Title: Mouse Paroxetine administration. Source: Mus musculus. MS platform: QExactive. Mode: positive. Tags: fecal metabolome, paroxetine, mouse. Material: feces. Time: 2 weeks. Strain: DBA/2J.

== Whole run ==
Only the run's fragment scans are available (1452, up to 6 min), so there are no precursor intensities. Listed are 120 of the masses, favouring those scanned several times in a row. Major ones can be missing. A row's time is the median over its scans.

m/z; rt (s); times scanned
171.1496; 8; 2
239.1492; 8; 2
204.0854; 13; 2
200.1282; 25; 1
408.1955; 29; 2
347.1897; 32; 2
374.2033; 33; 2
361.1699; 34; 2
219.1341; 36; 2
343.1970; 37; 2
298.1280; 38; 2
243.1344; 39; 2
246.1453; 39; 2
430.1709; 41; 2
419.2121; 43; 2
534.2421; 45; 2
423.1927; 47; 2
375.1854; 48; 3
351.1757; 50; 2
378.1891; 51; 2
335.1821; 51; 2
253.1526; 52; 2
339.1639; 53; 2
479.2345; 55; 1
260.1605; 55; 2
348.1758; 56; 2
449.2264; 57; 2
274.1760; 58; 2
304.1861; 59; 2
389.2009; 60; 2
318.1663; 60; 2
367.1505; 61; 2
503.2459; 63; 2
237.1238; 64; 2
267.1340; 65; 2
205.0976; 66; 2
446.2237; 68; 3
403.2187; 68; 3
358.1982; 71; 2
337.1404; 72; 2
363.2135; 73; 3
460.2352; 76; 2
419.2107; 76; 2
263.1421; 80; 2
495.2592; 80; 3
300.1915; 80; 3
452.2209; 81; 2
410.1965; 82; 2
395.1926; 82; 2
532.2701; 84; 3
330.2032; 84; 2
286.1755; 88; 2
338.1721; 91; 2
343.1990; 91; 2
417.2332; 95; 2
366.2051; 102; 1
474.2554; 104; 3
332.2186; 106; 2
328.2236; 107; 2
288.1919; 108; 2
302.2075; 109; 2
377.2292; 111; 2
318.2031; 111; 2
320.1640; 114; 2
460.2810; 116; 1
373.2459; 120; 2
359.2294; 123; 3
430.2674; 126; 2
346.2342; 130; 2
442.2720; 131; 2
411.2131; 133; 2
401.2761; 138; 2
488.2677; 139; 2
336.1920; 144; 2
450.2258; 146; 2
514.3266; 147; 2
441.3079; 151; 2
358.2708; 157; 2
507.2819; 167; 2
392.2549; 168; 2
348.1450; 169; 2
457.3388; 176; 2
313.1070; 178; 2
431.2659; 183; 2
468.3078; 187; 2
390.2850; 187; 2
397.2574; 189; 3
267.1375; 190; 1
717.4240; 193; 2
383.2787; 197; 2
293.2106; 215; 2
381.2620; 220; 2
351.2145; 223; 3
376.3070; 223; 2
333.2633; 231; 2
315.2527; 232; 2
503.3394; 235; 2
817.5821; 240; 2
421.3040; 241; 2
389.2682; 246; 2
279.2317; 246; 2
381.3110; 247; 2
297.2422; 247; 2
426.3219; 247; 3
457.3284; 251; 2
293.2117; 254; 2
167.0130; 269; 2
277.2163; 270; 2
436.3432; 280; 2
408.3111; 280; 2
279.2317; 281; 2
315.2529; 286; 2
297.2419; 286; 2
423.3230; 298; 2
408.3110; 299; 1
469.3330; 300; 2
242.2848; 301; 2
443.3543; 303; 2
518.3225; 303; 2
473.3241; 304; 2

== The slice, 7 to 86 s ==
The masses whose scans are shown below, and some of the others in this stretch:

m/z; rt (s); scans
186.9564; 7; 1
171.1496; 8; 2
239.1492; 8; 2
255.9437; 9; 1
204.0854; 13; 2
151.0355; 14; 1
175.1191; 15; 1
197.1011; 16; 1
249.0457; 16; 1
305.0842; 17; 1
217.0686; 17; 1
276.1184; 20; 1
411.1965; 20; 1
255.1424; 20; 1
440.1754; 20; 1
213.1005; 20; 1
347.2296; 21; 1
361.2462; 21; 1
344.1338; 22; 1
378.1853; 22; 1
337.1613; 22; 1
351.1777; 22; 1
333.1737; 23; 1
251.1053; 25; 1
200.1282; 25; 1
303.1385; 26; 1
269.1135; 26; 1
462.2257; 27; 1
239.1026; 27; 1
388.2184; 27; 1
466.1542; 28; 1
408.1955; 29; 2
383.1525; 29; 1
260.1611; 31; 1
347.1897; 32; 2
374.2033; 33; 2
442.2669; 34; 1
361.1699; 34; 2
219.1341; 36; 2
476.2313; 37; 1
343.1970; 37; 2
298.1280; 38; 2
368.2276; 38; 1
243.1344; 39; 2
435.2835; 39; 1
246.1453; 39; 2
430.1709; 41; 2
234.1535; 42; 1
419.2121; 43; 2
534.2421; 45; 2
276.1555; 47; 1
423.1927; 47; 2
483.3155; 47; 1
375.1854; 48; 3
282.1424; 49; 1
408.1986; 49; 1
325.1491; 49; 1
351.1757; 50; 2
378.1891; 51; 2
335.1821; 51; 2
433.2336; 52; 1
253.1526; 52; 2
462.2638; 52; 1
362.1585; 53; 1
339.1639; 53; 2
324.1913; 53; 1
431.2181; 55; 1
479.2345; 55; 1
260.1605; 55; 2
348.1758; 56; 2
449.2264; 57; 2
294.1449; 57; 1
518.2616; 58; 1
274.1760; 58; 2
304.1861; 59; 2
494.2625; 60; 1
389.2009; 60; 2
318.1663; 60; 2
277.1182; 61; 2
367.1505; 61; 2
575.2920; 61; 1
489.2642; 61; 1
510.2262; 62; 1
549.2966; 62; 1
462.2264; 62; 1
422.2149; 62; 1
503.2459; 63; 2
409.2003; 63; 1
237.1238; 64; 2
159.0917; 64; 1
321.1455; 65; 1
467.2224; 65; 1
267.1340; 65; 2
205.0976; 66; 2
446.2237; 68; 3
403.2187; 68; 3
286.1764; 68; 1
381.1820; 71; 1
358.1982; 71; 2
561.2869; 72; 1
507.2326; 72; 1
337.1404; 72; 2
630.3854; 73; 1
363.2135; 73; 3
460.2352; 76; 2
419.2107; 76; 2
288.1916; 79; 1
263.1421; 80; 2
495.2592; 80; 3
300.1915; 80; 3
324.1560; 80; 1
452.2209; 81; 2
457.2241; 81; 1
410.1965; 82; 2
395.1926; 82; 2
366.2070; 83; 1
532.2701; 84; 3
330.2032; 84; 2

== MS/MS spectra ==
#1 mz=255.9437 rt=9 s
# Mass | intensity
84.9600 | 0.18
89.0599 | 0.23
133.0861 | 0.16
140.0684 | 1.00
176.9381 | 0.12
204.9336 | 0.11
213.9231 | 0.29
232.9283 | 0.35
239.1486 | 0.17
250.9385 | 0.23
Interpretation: Likely inorganic or metal-containing ion.

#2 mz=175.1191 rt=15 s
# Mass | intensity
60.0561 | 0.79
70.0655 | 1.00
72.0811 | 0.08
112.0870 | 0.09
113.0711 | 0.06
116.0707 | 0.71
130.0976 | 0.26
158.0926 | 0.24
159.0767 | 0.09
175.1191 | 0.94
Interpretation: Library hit: Arginine; C6H14N4O2; [M+H]+; N=C(N)NCCCC(N)C(=O)O. Compound class: Organic acids and derivatives / Carboxylic acids and derivatives.
Peak assignments: 70.0655 C4H8N+; 72.0811 C4H10N+; 112.0870 C5H10N3+; 113.0711 C5H9N2O+; 116.0707 C5H10NO2+; 130.0976 C5H12N3O+; 158.0926 C6H12N3O2+; 175.1191 C6H15N4O2+ (precursor)

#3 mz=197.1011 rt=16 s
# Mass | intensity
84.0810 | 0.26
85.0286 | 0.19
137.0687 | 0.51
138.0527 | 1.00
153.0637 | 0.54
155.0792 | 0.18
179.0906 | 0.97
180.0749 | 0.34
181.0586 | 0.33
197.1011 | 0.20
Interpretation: Appears at about the same time as scan 2, and the two masses fit one molecule, C6H14N4O2, as [M+H]+ there and [M+Na]+ here. [M+Na]+ of C6H14N4O2, probably Arginine, NC(N)=NCCCC(N)C(=O)O. Likely class: Carboxylic acids and derivatives.
Peak assignments: 84.0810 C5H10N+; 85.0286 C4H5O2+; 137.0687 C5H10N2NaO+; 138.0527 C5H9NNaO2+; 153.0637 C5H10N2NaO2+; 155.0792 C5H12N2NaO2+; 179.0906 C6H12N4NaO+; 180.0749 C6H11N3NaO2+; 197.1011 C6H14N4NaO2+ (precursor)
Structure candidates for C6H14N4O2 [M+Na]+, most likely first: Arginine, NC(N)=NCCCC(N)C(=O)O (88%); none of these (12%)

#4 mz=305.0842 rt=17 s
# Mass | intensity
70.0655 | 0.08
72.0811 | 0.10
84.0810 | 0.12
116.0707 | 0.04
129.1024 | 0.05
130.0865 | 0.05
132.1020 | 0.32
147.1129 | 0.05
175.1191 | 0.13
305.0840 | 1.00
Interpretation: By mass alone: 116.0707 C5H10NO2+, 84.0810 C5H10N+, 72.0811 C4H10N+, 70.0655 C4H8N+. Often a marker: 84.0810 (lysine or pipecolate immonium), 70.0655 (proline immonium); isomers are possible.

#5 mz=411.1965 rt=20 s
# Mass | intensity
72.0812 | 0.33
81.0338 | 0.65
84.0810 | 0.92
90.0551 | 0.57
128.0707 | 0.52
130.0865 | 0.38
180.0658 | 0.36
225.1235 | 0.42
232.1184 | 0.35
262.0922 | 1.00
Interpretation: Best ion formula, uncertain: C16H31N2O10+.
Peak assignments: 72.0812 C4H10N+; 81.0338 C5H5O+; 84.0810 C5H10N+; 90.0551 C3H8NO2+; 128.0707 C6H10NO2+; 130.0865 C6H12NO2+; 180.0658 C9H10NO3+; 225.1235 C11H17N2O3+; 232.1184 C10H18NO5+; 262.0922 C10H16NO7+

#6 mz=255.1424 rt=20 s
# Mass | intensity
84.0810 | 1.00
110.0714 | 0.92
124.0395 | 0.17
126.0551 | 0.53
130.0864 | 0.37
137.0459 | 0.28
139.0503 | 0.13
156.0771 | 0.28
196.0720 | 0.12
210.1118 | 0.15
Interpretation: By mass alone: 84.0810 C5H10N+. Often a marker: 84.0810 (lysine or pipecolate immonium); isomers are possible.

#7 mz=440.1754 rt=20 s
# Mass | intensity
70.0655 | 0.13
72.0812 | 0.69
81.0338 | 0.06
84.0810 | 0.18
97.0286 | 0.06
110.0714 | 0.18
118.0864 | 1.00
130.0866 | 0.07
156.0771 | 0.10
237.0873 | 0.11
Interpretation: By mass alone: 130.0866 C6H12NO2+, 118.0864 C5H12NO2+, 84.0810 C5H10N+, 81.0338 C5H5O+, 72.0812 C4H10N+, 70.0655 C4H8N+. Often a marker: 84.0810 (lysine or pipecolate immonium); isomers are possible.

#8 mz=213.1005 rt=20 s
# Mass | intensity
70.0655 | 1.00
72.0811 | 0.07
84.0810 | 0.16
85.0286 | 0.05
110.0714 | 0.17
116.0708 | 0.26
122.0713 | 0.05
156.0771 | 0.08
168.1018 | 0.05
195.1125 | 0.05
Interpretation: By mass alone: 84.0810 C5H10N+, 72.0811 C4H10N+, 70.0655 C4H8N+. Often a marker: 84.0810 (lysine or pipecolate immonium), 70.0655 (proline immonium); isomers are possible. Candidate ion formulas, none certain: C6H18N2O4P+ 0.09.

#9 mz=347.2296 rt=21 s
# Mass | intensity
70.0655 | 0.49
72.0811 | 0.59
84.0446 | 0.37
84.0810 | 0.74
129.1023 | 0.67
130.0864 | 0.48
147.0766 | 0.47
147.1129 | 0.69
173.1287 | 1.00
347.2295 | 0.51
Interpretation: C15H31N4O5+; most likely C15H30N4O5 as [M+H]+. No structure assigned. Likely class: Polypeptides.
Peak assignments: 70.0655 C4H8N+; 72.0811 C4H10N+; 84.0446 C4H6NO+; 84.0810 C5H10N+; 129.1023 C6H13N2O+; 130.0864 C6H12NO2+; 147.0766 C5H11N2O3+; 147.1129 C6H15N2O2+; 173.1287 C8H17N2O2+; 347.2295 C15H31N4O5+ (precursor)
Structure candidates for C15H30N4O5 [M+H]+, most likely first: isoleucylseryllysine, CCC(C)C(N)C(=O)NC(CO)C(=O)NC(CCCCN)C(=O)O (13%); Leu-Ser-Lys, CC(C)CC(N)C(=O)NC(CO)C(=O)NC(CCCCN)C(=O)O (9%); serylisoleucyllysine, CCC(C)C(NC(=O)C(N)CO)C(=O)NC(CCCCN)C(=O)O (6%); serylleucyllysine, CC(C)CC(NC(=O)C(N)CO)C(=O)NC(CCCCN)C(=O)O (5%); none of these (67%)

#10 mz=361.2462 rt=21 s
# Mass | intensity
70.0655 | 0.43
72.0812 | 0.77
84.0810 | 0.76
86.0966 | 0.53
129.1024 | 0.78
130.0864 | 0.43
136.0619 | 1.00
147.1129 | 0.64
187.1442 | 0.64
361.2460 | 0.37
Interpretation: Ion formula C16H33N4O5+; adduct and structure open. Likely class: Polypeptides.
Peak assignments: 70.0655 C4H8N+; 72.0812 C4H10N+; 84.0810 C5H10N+; 86.0966 C5H12N+; 129.1024 C6H13N2O+; 130.0864 C6H12NO2+; 147.1129 C6H15N2O2+; 187.1442 C9H19N2O2+; 361.2460 C16H33N4O5+ (precursor)

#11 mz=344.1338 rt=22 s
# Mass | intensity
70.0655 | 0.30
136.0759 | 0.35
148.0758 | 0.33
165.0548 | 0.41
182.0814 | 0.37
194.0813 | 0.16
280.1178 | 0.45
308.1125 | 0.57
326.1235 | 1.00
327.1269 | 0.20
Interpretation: C15H22NO8+; most likely C15H21NO8 as [M+H]+. No structure assigned. Likely class: Carboxylic acids and derivatives.
Peak assignments: 70.0655 C4H8N+; 136.0759 C8H10NO+; 148.0758 C9H10NO+; 165.0548 C9H9O3+; 182.0814 C9H12NO3+; 194.0813 C10H12NO3+; 280.1178 C14H18NO5+; 308.1125 C15H18NO6+; 326.1235 C15H20NO7+
Structure candidates for C15H21NO8 [M+H]+, most likely first: N-(1-deoxy-fructopyranos-1-yl)-tyrosine betaine, O=C(O)C(Cc1ccc(O)cc1)NCC1(O)OCC(O)C(O)C1O (18%); N-Fructosyl tyrosine, O=C(O)C(Cc1ccc(O)cc1)NCC1(O)OC(CO)C(O)C1O (17%); O=C(O)C(Cc1ccc(O)cc1)NCC(=O)C(O)C(O)C(O)CO (3%); none of these (62%)

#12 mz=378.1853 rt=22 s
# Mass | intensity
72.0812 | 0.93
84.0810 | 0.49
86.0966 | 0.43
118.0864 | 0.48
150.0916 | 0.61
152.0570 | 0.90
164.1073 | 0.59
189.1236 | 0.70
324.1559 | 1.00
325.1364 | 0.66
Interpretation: By mass alone: 118.0864 C5H12NO2+, 86.0966 C5H12N+, 84.0810 C5H10N+, 72.0812 C4H10N+. Often a marker: 86.0966 (leucine or isoleucine immonium), 84.0810 (lysine or pipecolate immonium); isomers are possible.

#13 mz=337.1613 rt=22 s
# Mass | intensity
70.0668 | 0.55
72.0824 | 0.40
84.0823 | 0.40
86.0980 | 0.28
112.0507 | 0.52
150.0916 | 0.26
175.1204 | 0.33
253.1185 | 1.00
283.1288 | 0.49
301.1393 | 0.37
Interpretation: Best ion formula, uncertain: C13H25N2O8+. This spectrum alone may not be enough to confirm it.
Peak assignments: 150.0916 C9H12NO+; 253.1185 C12H17N2O4+; 283.1288 C13H19N2O5+; 301.1393 C13H21N2O6+

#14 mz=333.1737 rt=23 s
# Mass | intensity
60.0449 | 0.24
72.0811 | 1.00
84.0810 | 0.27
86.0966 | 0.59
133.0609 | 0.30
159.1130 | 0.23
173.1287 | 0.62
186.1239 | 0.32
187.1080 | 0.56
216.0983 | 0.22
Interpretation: By mass alone: 86.0966 C5H12N+, 84.0810 C5H10N+, 72.0811 C4H10N+, 60.0449 C2H6NO+. Often a marker: 86.0966 (leucine or isoleucine immonium), 84.0810 (lysine or pipecolate immonium); isomers are possible.

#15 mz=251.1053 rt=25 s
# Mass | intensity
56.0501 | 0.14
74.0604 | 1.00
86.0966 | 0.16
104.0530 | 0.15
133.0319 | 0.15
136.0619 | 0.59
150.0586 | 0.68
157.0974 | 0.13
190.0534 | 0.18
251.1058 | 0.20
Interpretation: Likely Thr-Met, CSCCC(NC(=O)C(N)C(C)O)C(=O)O or a close isomer (C9H18N2O4S, [M+H]+). Likely class: Carboxylic acids and derivatives.
Peak assignments: 56.0501 C3H6N+; 74.0604 C3H8NO+; 86.0966 C5H12N+; 104.0530 C4H10NS+; 133.0319 C5H9O2S+; 150.0586 C5H12NO2S+; 157.0974 C7H13N2O2+; 190.0534 C7H12NO3S+; 251.1058 C9H19N2O4S+ (precursor)

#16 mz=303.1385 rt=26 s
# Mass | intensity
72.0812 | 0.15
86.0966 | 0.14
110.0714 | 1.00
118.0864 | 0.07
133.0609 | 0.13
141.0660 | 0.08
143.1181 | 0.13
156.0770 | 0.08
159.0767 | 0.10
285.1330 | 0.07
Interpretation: By mass alone: 159.0767 C6H11N2O3+, 141.0660 C6H9N2O2+, 118.0864 C5H12NO2+, 86.0966 C5H12N+, 72.0812 C4H10N+.

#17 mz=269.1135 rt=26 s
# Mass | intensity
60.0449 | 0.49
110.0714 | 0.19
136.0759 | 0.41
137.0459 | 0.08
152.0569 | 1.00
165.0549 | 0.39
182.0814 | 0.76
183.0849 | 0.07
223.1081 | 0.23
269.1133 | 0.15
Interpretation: Tentatively Ser-Tyr, NC(CO)C(=O)NC(Cc1ccc(O)cc1)C(=O)O or a related isomer (C12H16N2O5, [M+H]+). Likely class: Carboxylic acids and derivatives.
Peak assignments: 60.0449 C2H6NO+; 136.0759 C8H10NO+; 165.0549 C9H9O3+; 182.0814 C9H12NO3+; 223.1081 C11H15N2O3+; 269.1133 C12H17N2O5+ (precursor)

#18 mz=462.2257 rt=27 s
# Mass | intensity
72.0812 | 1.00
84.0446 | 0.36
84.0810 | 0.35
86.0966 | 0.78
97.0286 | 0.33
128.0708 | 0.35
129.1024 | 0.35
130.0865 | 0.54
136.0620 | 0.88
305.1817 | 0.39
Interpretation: By mass alone: 86.0966 C5H12N+, 84.0810 C5H10N+, 84.0446 C4H6NO+, 72.0812 C4H10N+. Often a marker: 86.0966 (leucine or isoleucine immonium), 84.0810 (lysine or pipecolate immonium), 84.0446 (glutamate or glutamine fragment); isomers are possible.

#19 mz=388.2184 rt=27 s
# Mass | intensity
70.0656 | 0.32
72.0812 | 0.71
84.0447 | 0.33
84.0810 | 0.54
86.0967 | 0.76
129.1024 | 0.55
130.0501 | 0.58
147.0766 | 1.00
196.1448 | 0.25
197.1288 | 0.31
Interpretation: Tentatively Gln-Leu-Gln, CC(C)CC(NC(=O)C(N)CCC(N)=O)C(=O)NC(CCC(N)=O)C(=O)O or a related isomer (C16H29N5O6, [M+H]+). Likely class: Polypeptides.
Peak assignments: 70.0656 C4H8N+; 72.0812 C4H10N+; 84.0447 C4H6NO+; 84.0810 C5H10N+; 86.0967 C5H12N+; 129.1024 C6H13N2O+; 130.0501 C5H8NO3+; 147.0766 C5H11N2O3+; 196.1448 C10H18N3O+; 197.1288 C10H17N2O2+
Structure candidates for C16H29N5O6 [M+H]+, most likely first: Gln-Leu-Gln, CC(C)CC(NC(=O)C(N)CCC(N)=O)C(=O)NC(CCC(N)=O)C(=O)O (15%); none of these (85%)

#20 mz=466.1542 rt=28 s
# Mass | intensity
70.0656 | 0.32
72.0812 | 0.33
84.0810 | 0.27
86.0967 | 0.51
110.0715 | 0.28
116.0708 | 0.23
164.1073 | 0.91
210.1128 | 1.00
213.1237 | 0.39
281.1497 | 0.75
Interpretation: By mass alone: 116.0708 C5H10NO2+, 86.0967 C5H12N+, 84.0810 C5H10N+, 72.0812 C4H10N+, 70.0656 C4H8N+. Often a marker: 86.0967 (leucine or isoleucine immonium), 84.0810 (lysine or pipecolate immonium), 70.0656 (proline immonium); isomers are possible.

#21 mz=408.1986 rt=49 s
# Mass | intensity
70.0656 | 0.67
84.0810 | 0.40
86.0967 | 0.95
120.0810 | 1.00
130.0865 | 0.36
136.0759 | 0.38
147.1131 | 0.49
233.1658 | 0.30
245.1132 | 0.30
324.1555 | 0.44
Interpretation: By mass alone: 147.1131 C6H15N2O2+, 86.0967 C5H12N+, 84.0810 C5H10N+, 70.0656 C4H8N+. Often a marker: 86.0967 (leucine or isoleucine immonium), 84.0810 (lysine or pipecolate immonium), 70.0656 (proline immonium); isomers are possible. Candidate ion formulas, none certain: C16H30N3O9+ 0.10.

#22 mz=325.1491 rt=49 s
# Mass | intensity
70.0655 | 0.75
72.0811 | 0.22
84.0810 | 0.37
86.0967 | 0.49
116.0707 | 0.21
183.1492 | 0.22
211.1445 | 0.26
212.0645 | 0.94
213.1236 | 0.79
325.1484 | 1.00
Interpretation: Best ion formula, uncertain: C12H22N4NaO5+.
Peak assignments: 70.0655 C4H8N+; 72.0811 C4H10N+; 84.0810 C5H10N+; 86.0967 C5H12N+; 116.0707 C5H10NO2+; 183.1492 C10H19N2O+; 211.1445 C11H19N2O2+; 212.0645 C6H11N3NaO4+; 213.1236 C10H17N2O3+; 325.1484 C12H22N4NaO5+ (precursor)

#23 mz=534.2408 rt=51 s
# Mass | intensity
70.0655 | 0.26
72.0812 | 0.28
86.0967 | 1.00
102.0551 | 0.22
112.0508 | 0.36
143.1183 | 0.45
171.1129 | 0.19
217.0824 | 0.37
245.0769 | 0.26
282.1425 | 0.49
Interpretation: Best ion formula, uncertain: C21H36N5O11+.
Peak assignments: 70.0655 C4H8N+; 72.0812 C4H10N+; 86.0967 C5H12N+; 102.0551 C4H8NO2+; 112.0508 C4H6N3O+; 143.1183 C7H15N2O+; 171.1129 C8H15N2O2+; 217.0824 C8H13N2O5+; 245.0769 C9H13N2O6+

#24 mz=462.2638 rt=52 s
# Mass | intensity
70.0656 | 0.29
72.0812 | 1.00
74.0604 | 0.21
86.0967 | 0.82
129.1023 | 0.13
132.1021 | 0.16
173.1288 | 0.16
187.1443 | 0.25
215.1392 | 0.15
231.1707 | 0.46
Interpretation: By mass alone: 86.0967 C5H12N+, 74.0604 C3H8NO+, 72.0812 C4H10N+, 70.0656 C4H8N+. Often a marker: 86.0967 (leucine or isoleucine immonium), 70.0656 (proline immonium); isomers are possible.

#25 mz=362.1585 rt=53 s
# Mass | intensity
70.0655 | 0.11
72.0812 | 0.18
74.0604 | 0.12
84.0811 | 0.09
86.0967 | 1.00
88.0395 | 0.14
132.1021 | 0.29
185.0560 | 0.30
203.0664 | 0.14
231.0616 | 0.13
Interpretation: C14H24N3O8+; most likely C14H23N3O8 as [M+H]+. No structure assigned. Likely class: Polypeptides.
Peak assignments: 70.0655 C4H8N+; 72.0812 C4H10N+; 74.0604 C3H8NO+; 84.0811 C5H10N+; 86.0967 C5H12N+; 88.0395 C3H6NO2+; 132.1021 C6H14NO2+; 185.0560 C7H9N2O4+; 203.0664 C7H11N2O5+; 231.0616 C8H11N2O6+
Structure candidates for C14H23N3O8 [M+H]+, most likely first: Asp-Asp-Leu, CC(C)CC(NC(=O)C(CC(=O)O)NC(=O)C(N)CC(=O)O)C(=O)O (6%); Asp-Asp-Ile, CCC(C)C(NC(=O)C(CC(=O)O)NC(=O)C(N)CC(=O)O)C(=O)O (5%); none of these (89%)

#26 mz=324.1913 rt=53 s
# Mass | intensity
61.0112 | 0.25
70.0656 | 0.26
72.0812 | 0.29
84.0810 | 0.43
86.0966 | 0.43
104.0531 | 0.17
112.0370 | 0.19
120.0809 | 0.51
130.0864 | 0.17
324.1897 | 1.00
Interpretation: Best ion formula, uncertain: C14H27N3NaO4+.
Peak assignments: 70.0656 C4H8N+; 72.0812 C4H10N+; 84.0810 C5H10N+; 86.0966 C5H12N+; 112.0370 C3H7NNaO2+; 130.0864 C6H12NO2+; 324.1897 C14H27N3NaO4+ (precursor)

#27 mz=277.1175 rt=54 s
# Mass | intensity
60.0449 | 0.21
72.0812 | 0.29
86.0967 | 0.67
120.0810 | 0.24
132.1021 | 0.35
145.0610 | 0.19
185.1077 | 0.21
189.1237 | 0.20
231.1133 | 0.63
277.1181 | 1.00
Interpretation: Best ion formula, uncertain: C14H17N2O4+.
Peak assignments: 60.0449 C2H6NO+; 72.0812 C4H10N+; 86.0967 C5H12N+; 145.0610 C5H9N2O3+; 185.1077 C12H13N2+; 231.1133 C13H15N2O2+; 277.1181 C14H17N2O4+ (precursor)

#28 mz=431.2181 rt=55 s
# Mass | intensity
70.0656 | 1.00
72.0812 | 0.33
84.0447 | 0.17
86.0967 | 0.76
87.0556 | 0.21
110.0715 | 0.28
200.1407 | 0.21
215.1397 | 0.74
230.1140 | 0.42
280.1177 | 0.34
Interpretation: By mass alone: 87.0556 C3H7N2O+, 86.0967 C5H12N+, 84.0447 C4H6NO+, 72.0812 C4H10N+, 70.0656 C4H8N+. Often a marker: 86.0967 (leucine or isoleucine immonium), 84.0447 (glutamate or glutamine fragment), 70.0656 (proline immonium); isomers are possible.

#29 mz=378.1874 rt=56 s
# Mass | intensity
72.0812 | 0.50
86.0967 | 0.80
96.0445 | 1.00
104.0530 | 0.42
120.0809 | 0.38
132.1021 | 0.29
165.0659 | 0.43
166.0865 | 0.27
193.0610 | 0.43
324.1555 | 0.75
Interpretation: Mass differences fit 3 H2O to 324.1555. By mass alone: 86.0967 C5H12N+, 72.0812 C4H10N+. Often a marker: 86.0967 (leucine or isoleucine immonium); isomers are possible. Candidate ion formulas, none certain: C15H28N3O8+ 0.20.

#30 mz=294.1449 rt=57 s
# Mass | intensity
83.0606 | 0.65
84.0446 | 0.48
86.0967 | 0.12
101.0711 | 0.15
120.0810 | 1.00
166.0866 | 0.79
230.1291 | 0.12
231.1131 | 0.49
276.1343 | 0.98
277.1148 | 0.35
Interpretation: Tentatively Gln-Phe, NC(=O)CCC(N)C(=O)NC(Cc1ccccc1)C(=O)O or a related isomer (C14H19N3O4, [M+H]+). Likely class: Carboxylic acids and derivatives.
Peak assignments: 83.0606 C4H7N2+; 84.0446 C4H6NO+; 86.0967 C5H12N+; 101.0711 C4H9N2O+; 166.0866 C9H12NO2+; 230.1291 C13H16N3O+; 231.1131 C13H15N2O2+; 276.1343 C14H18N3O3+

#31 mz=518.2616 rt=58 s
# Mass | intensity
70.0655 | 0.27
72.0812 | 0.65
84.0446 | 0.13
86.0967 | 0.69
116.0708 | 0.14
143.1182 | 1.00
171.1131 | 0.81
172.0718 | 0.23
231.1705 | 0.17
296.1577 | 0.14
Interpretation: Best ion formula, uncertain: C25H36N5O7+.
Peak assignments: 70.0655 C4H8N+; 72.0812 C4H10N+; 84.0446 C4H6NO+; 86.0967 C5H12N+; 116.0708 C5H10NO2+; 143.1182 C7H15N2O+; 171.1131 C8H15N2O2+; 172.0718 C6H10N3O3+; 231.1705 C11H23N2O3+; 296.1577 C9H22N5O6+

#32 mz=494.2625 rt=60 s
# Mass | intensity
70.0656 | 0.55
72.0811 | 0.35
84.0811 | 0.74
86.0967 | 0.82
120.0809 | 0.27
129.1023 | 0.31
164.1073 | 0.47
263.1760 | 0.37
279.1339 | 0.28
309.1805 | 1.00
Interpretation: By mass alone: 86.0967 C5H12N+, 84.0811 C5H10N+, 72.0811 C4H10N+, 70.0656 C4H8N+. Often a marker: 86.0967 (leucine or isoleucine immonium), 84.0811 (lysine or pipecolate immonium), 70.0656 (proline immonium); isomers are possible.

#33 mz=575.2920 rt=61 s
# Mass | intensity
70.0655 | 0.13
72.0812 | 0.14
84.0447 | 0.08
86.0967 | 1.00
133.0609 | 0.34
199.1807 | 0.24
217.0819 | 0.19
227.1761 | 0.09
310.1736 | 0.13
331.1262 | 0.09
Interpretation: By mass alone: 86.0967 C5H12N+, 84.0447 C4H6NO+, 72.0812 C4H10N+, 70.0655 C4H8N+. Often a marker: 86.0967 (leucine or isoleucine immonium); isomers are possible.

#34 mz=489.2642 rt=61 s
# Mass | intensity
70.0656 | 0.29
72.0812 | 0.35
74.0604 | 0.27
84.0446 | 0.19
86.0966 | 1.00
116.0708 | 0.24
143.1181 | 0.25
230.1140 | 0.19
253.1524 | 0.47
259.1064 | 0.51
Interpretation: Best ion formula, uncertain: C20H37N6O8+. This scan alone may not settle the call.
Peak assignments: 70.0656 C4H8N+; 72.0812 C4H10N+; 74.0604 C3H8NO+; 84.0446 C4H6NO+; 86.0966 C5H12N+; 116.0708 C5H10NO2+; 143.1181 C7H15N2O+; 230.1140 C9H16N3O4+

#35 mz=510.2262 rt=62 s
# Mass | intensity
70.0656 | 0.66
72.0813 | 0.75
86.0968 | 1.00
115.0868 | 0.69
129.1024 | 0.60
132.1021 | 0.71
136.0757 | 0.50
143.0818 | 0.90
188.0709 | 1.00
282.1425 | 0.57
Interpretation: By mass alone: 143.0818 C6H11N2O2+, 115.0868 C5H11N2O+, 86.0968 C5H12N+, 72.0813 C4H10N+, 70.0656 C4H8N+. Often a marker: 86.0968 (leucine or isoleucine immonium), 70.0656 (proline immonium); isomers are possible.

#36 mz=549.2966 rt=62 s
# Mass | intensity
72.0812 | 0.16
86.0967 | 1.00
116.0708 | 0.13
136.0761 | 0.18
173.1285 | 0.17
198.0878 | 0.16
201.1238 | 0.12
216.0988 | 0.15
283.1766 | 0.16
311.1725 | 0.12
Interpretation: By mass alone: 136.0761 C8H10NO+, 116.0708 C5H10NO2+, 86.0967 C5H12N+, 72.0812 C4H10N+. Often a marker: 136.0761 (tyrosine immonium), 86.0967 (leucine or isoleucine immonium); isomers are possible. Candidate ion formulas, none certain: C32H41N2O6+ 0.14.

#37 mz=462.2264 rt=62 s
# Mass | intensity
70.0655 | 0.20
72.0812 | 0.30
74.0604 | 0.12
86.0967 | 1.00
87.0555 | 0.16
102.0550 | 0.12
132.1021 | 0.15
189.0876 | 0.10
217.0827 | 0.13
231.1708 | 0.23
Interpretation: By mass alone: 102.0550 C4H8NO2+, 87.0555 C3H7N2O+, 86.0967 C5H12N+, 74.0604 C3H8NO+, 72.0812 C4H10N+, 70.0655 C4H8N+. Often a marker: 86.0967 (leucine or isoleucine immonium), 70.0655 (proline immonium); isomers are possible. Candidate ion formulas, none certain: C20H36N3O7S+ 0.12.

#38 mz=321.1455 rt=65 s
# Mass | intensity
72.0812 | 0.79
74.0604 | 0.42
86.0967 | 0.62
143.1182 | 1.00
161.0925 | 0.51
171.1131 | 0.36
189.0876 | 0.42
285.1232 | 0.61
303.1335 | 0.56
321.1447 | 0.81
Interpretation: Best ion formula, uncertain: C16H21N2O5+.
Peak assignments: 72.0812 C4H10N+; 74.0604 C3H8NO+; 86.0967 C5H12N+; 143.1182 C7H15N2O+; 161.0925 C6H13N2O3+; 171.1131 C8H15N2O2+; 189.0876 C7H13N2O4+; 285.1232 C16H17N2O3+; 303.1335 C16H19N2O4+; 321.1447 C16H21N2O5+ (precursor)

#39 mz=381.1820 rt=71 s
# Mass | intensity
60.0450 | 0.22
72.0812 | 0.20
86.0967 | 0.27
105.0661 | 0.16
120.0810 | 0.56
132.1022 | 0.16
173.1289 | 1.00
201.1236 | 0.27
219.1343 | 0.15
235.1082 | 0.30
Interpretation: Candidate ion formulas, none certain: C22H25N2O4+ 0.65. The first would be C22H24N2O4 as [M+H]+. Assuming C22H25N2O4+: assigned ions: 235.1082 C12H15N2O3+, 201.1236 C9H17N2O3+, 173.1289 C8H17N2O2+, 132.1022 C6H14NO2+, 105.0661 C3H9N2O2+, 86.0967 C5H12N+, 72.0812 C4H10N+, 60.0450 C2H6NO+.

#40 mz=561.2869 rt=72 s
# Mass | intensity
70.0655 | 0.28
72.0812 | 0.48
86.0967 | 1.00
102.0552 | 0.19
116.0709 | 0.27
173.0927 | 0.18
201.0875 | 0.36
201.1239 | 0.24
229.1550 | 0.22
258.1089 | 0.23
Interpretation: By mass alone: 116.0709 C5H10NO2+, 102.0552 C4H8NO2+, 86.0967 C5H12N+, 72.0812 C4H10N+, 70.0655 C4H8N+. Often a marker: 86.0967 (leucine or isoleucine immonium), 70.0655 (proline immonium); isomers are possible.

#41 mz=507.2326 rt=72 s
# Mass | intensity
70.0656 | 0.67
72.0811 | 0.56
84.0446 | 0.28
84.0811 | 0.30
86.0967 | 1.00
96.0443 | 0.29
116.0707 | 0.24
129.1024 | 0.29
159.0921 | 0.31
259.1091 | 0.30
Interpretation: By mass alone: 159.0921 C10H11N2+, 116.0707 C5H10NO2+, 86.0967 C5H12N+, 84.0811 C5H10N+, 84.0446 C4H6NO+, 72.0811 C4H10N+, 70.0656 C4H8N+. Often a marker: 159.0921 (tryptophan immonium), 86.0967 (leucine or isoleucine immonium), 84.0811 (lysine or pipecolate immonium); isomers are possible.

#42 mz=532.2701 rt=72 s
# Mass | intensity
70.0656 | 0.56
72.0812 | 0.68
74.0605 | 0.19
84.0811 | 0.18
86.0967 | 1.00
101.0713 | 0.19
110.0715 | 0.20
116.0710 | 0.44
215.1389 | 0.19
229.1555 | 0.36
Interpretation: By mass alone: 116.0710 C5H10NO2+, 101.0713 C4H9N2O+, 86.0967 C5H12N+, 84.0811 C5H10N+, 74.0605 C3H8NO+, 72.0812 C4H10N+, 70.0656 C4H8N+. Often a marker: 86.0967 (leucine or isoleucine immonium), 84.0811 (lysine or pipecolate immonium), 70.0656 (proline immonium); isomers are possible.

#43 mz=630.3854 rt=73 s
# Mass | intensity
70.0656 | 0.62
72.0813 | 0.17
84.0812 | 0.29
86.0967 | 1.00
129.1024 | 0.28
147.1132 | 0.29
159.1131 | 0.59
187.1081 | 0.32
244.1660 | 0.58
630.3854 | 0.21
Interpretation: Best ion formula, uncertain: C28H52N7O9+.
Peak assignments: 70.0656 C4H8N+; 72.0813 C4H10N+; 84.0812 C5H10N+; 86.0967 C5H12N+; 129.1024 C6H13N2O+; 147.1132 C6H15N2O2+; 159.1131 C7H15N2O2+; 187.1081 C8H15N2O3+; 244.1660 C11H22N3O3+; 630.3854 C28H52N7O9+ (precursor)

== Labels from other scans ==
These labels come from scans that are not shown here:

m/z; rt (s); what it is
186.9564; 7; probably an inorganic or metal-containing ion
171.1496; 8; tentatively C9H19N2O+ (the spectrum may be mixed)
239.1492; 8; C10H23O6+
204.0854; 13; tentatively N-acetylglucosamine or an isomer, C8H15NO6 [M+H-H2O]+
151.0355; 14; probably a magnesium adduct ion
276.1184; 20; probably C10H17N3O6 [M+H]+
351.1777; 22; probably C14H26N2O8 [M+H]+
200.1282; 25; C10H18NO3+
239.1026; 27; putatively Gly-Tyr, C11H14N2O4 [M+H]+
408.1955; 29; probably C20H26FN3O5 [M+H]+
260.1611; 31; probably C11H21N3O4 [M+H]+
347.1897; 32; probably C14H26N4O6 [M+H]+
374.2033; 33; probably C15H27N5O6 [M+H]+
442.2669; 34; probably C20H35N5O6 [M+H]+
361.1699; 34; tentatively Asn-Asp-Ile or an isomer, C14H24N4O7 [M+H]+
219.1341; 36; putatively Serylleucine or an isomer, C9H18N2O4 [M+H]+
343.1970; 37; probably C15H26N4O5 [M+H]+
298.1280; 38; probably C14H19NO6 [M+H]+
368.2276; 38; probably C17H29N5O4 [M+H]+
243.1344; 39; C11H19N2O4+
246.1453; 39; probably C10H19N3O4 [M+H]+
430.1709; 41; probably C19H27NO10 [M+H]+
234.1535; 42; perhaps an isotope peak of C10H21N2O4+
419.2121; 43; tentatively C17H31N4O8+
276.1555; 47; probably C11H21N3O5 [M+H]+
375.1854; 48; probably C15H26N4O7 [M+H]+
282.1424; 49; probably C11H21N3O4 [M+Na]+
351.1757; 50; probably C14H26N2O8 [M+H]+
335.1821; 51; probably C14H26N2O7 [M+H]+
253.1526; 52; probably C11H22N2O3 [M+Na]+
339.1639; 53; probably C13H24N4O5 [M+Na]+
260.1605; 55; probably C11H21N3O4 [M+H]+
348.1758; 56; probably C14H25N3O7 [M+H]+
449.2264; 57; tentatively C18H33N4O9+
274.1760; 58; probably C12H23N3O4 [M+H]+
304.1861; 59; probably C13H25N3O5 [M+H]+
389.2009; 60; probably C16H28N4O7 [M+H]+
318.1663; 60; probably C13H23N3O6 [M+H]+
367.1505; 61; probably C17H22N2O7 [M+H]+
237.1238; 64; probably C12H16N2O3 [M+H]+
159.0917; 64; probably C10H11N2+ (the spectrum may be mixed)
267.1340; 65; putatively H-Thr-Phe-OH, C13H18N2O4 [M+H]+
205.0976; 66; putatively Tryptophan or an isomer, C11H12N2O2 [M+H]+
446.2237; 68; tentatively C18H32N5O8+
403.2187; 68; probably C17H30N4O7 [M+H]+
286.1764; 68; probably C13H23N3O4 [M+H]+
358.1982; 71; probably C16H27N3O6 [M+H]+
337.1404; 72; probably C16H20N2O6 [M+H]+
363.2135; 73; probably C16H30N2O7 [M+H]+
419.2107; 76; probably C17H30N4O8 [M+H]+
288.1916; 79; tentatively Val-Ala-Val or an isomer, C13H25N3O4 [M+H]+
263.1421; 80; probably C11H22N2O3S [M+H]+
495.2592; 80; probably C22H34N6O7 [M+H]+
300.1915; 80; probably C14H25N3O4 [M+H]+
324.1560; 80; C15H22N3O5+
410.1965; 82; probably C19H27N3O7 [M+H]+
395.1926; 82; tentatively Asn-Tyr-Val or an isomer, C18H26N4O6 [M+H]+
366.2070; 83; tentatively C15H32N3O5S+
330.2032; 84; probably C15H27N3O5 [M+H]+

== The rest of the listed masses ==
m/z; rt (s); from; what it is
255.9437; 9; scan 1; probably an inorganic or metal-containing ion
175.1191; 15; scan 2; putatively Arginine, C6H14N4O2 [M+H]+
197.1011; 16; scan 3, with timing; probably [M+Na]+ of the molecule that gives 175.1191 (putatively Arginine)
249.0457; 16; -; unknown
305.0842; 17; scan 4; unknown
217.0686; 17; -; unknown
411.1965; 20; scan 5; tentatively C16H31N2O10+
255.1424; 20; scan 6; unknown
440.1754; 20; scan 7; unknown
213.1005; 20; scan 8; unknown
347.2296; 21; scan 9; probably C15H30N4O5 [M+H]+
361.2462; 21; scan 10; C16H33N4O5+
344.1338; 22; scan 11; probably C15H21NO8 [M+H]+
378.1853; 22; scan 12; unknown
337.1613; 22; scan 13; tentatively C13H25N2O8+
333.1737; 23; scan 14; unknown
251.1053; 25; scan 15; likely Thr-Met or an isomer, C9H18N2O4S [M+H]+
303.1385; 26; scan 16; unknown
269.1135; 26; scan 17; tentatively Ser-Tyr or an isomer, C12H16N2O5 [M+H]+
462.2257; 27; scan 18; unknown
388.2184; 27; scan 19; tentatively Gln-Leu-Gln or an isomer, C16H29N5O6 [M+H]+
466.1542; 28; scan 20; unknown
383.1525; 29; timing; probably [M+Na]+ of the molecule that gives 361.1699 (tentatively Asn-Asp-Ile or an isomer)
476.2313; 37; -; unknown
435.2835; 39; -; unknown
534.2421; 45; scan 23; tentatively C21H36N5O11+
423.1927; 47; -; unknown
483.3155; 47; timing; probably [2M+Na]+ of the molecule that gives 253.1526 (C11H22N2O3)
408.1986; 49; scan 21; unknown
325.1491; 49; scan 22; tentatively C12H22N4NaO5+
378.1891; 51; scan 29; unknown
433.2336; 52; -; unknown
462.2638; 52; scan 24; unknown
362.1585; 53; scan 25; probably C14H23N3O8 [M+H]+
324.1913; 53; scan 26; tentatively C14H27N3NaO4+
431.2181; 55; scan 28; unknown
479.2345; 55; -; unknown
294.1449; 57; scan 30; tentatively Gln-Phe or an isomer, C14H19N3O4 [M+H]+
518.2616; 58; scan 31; tentatively C25H36N5O7+
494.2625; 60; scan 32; unknown
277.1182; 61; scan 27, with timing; probably [M+H-NH3]+ of the molecule that gives 294.1449 (tentatively Gln-Phe or an isomer)
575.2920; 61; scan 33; unknown
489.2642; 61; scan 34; tentatively C20H37N6O8+
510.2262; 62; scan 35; unknown
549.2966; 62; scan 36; unknown
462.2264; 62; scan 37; unknown
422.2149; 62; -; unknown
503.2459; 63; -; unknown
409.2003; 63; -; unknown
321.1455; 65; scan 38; tentatively C16H21N2O5+
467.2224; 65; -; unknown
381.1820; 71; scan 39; unknown
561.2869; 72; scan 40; unknown
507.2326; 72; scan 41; unknown
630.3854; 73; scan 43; tentatively C28H52N7O9+
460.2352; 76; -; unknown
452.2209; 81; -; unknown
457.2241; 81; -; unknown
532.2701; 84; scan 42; unknown

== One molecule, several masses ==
- At 15 s, 2 masses probably come from one molecule, putatively Arginine (C6H14N4O2): 175.1191 [M+H]+ and 197.1011 [M+Na]+.
- At 34 s, 2 masses probably come from one molecule, tentatively Asn-Asp-Ile or an isomer (C14H24N4O7): 361.1699 [M+H]+ and 383.1525 [M+Na]+.
- At 52 s, 2 masses probably come from one molecule, C11H22N2O3: 253.1526 [M+Na]+ and 483.3155 [2M+Na]+.
- At 57 s, 2 masses probably come from one molecule, tentatively Gln-Phe or an isomer (C14H19N3O4): 294.1449 [M+H]+ and 277.1182 [M+H-NH3]+.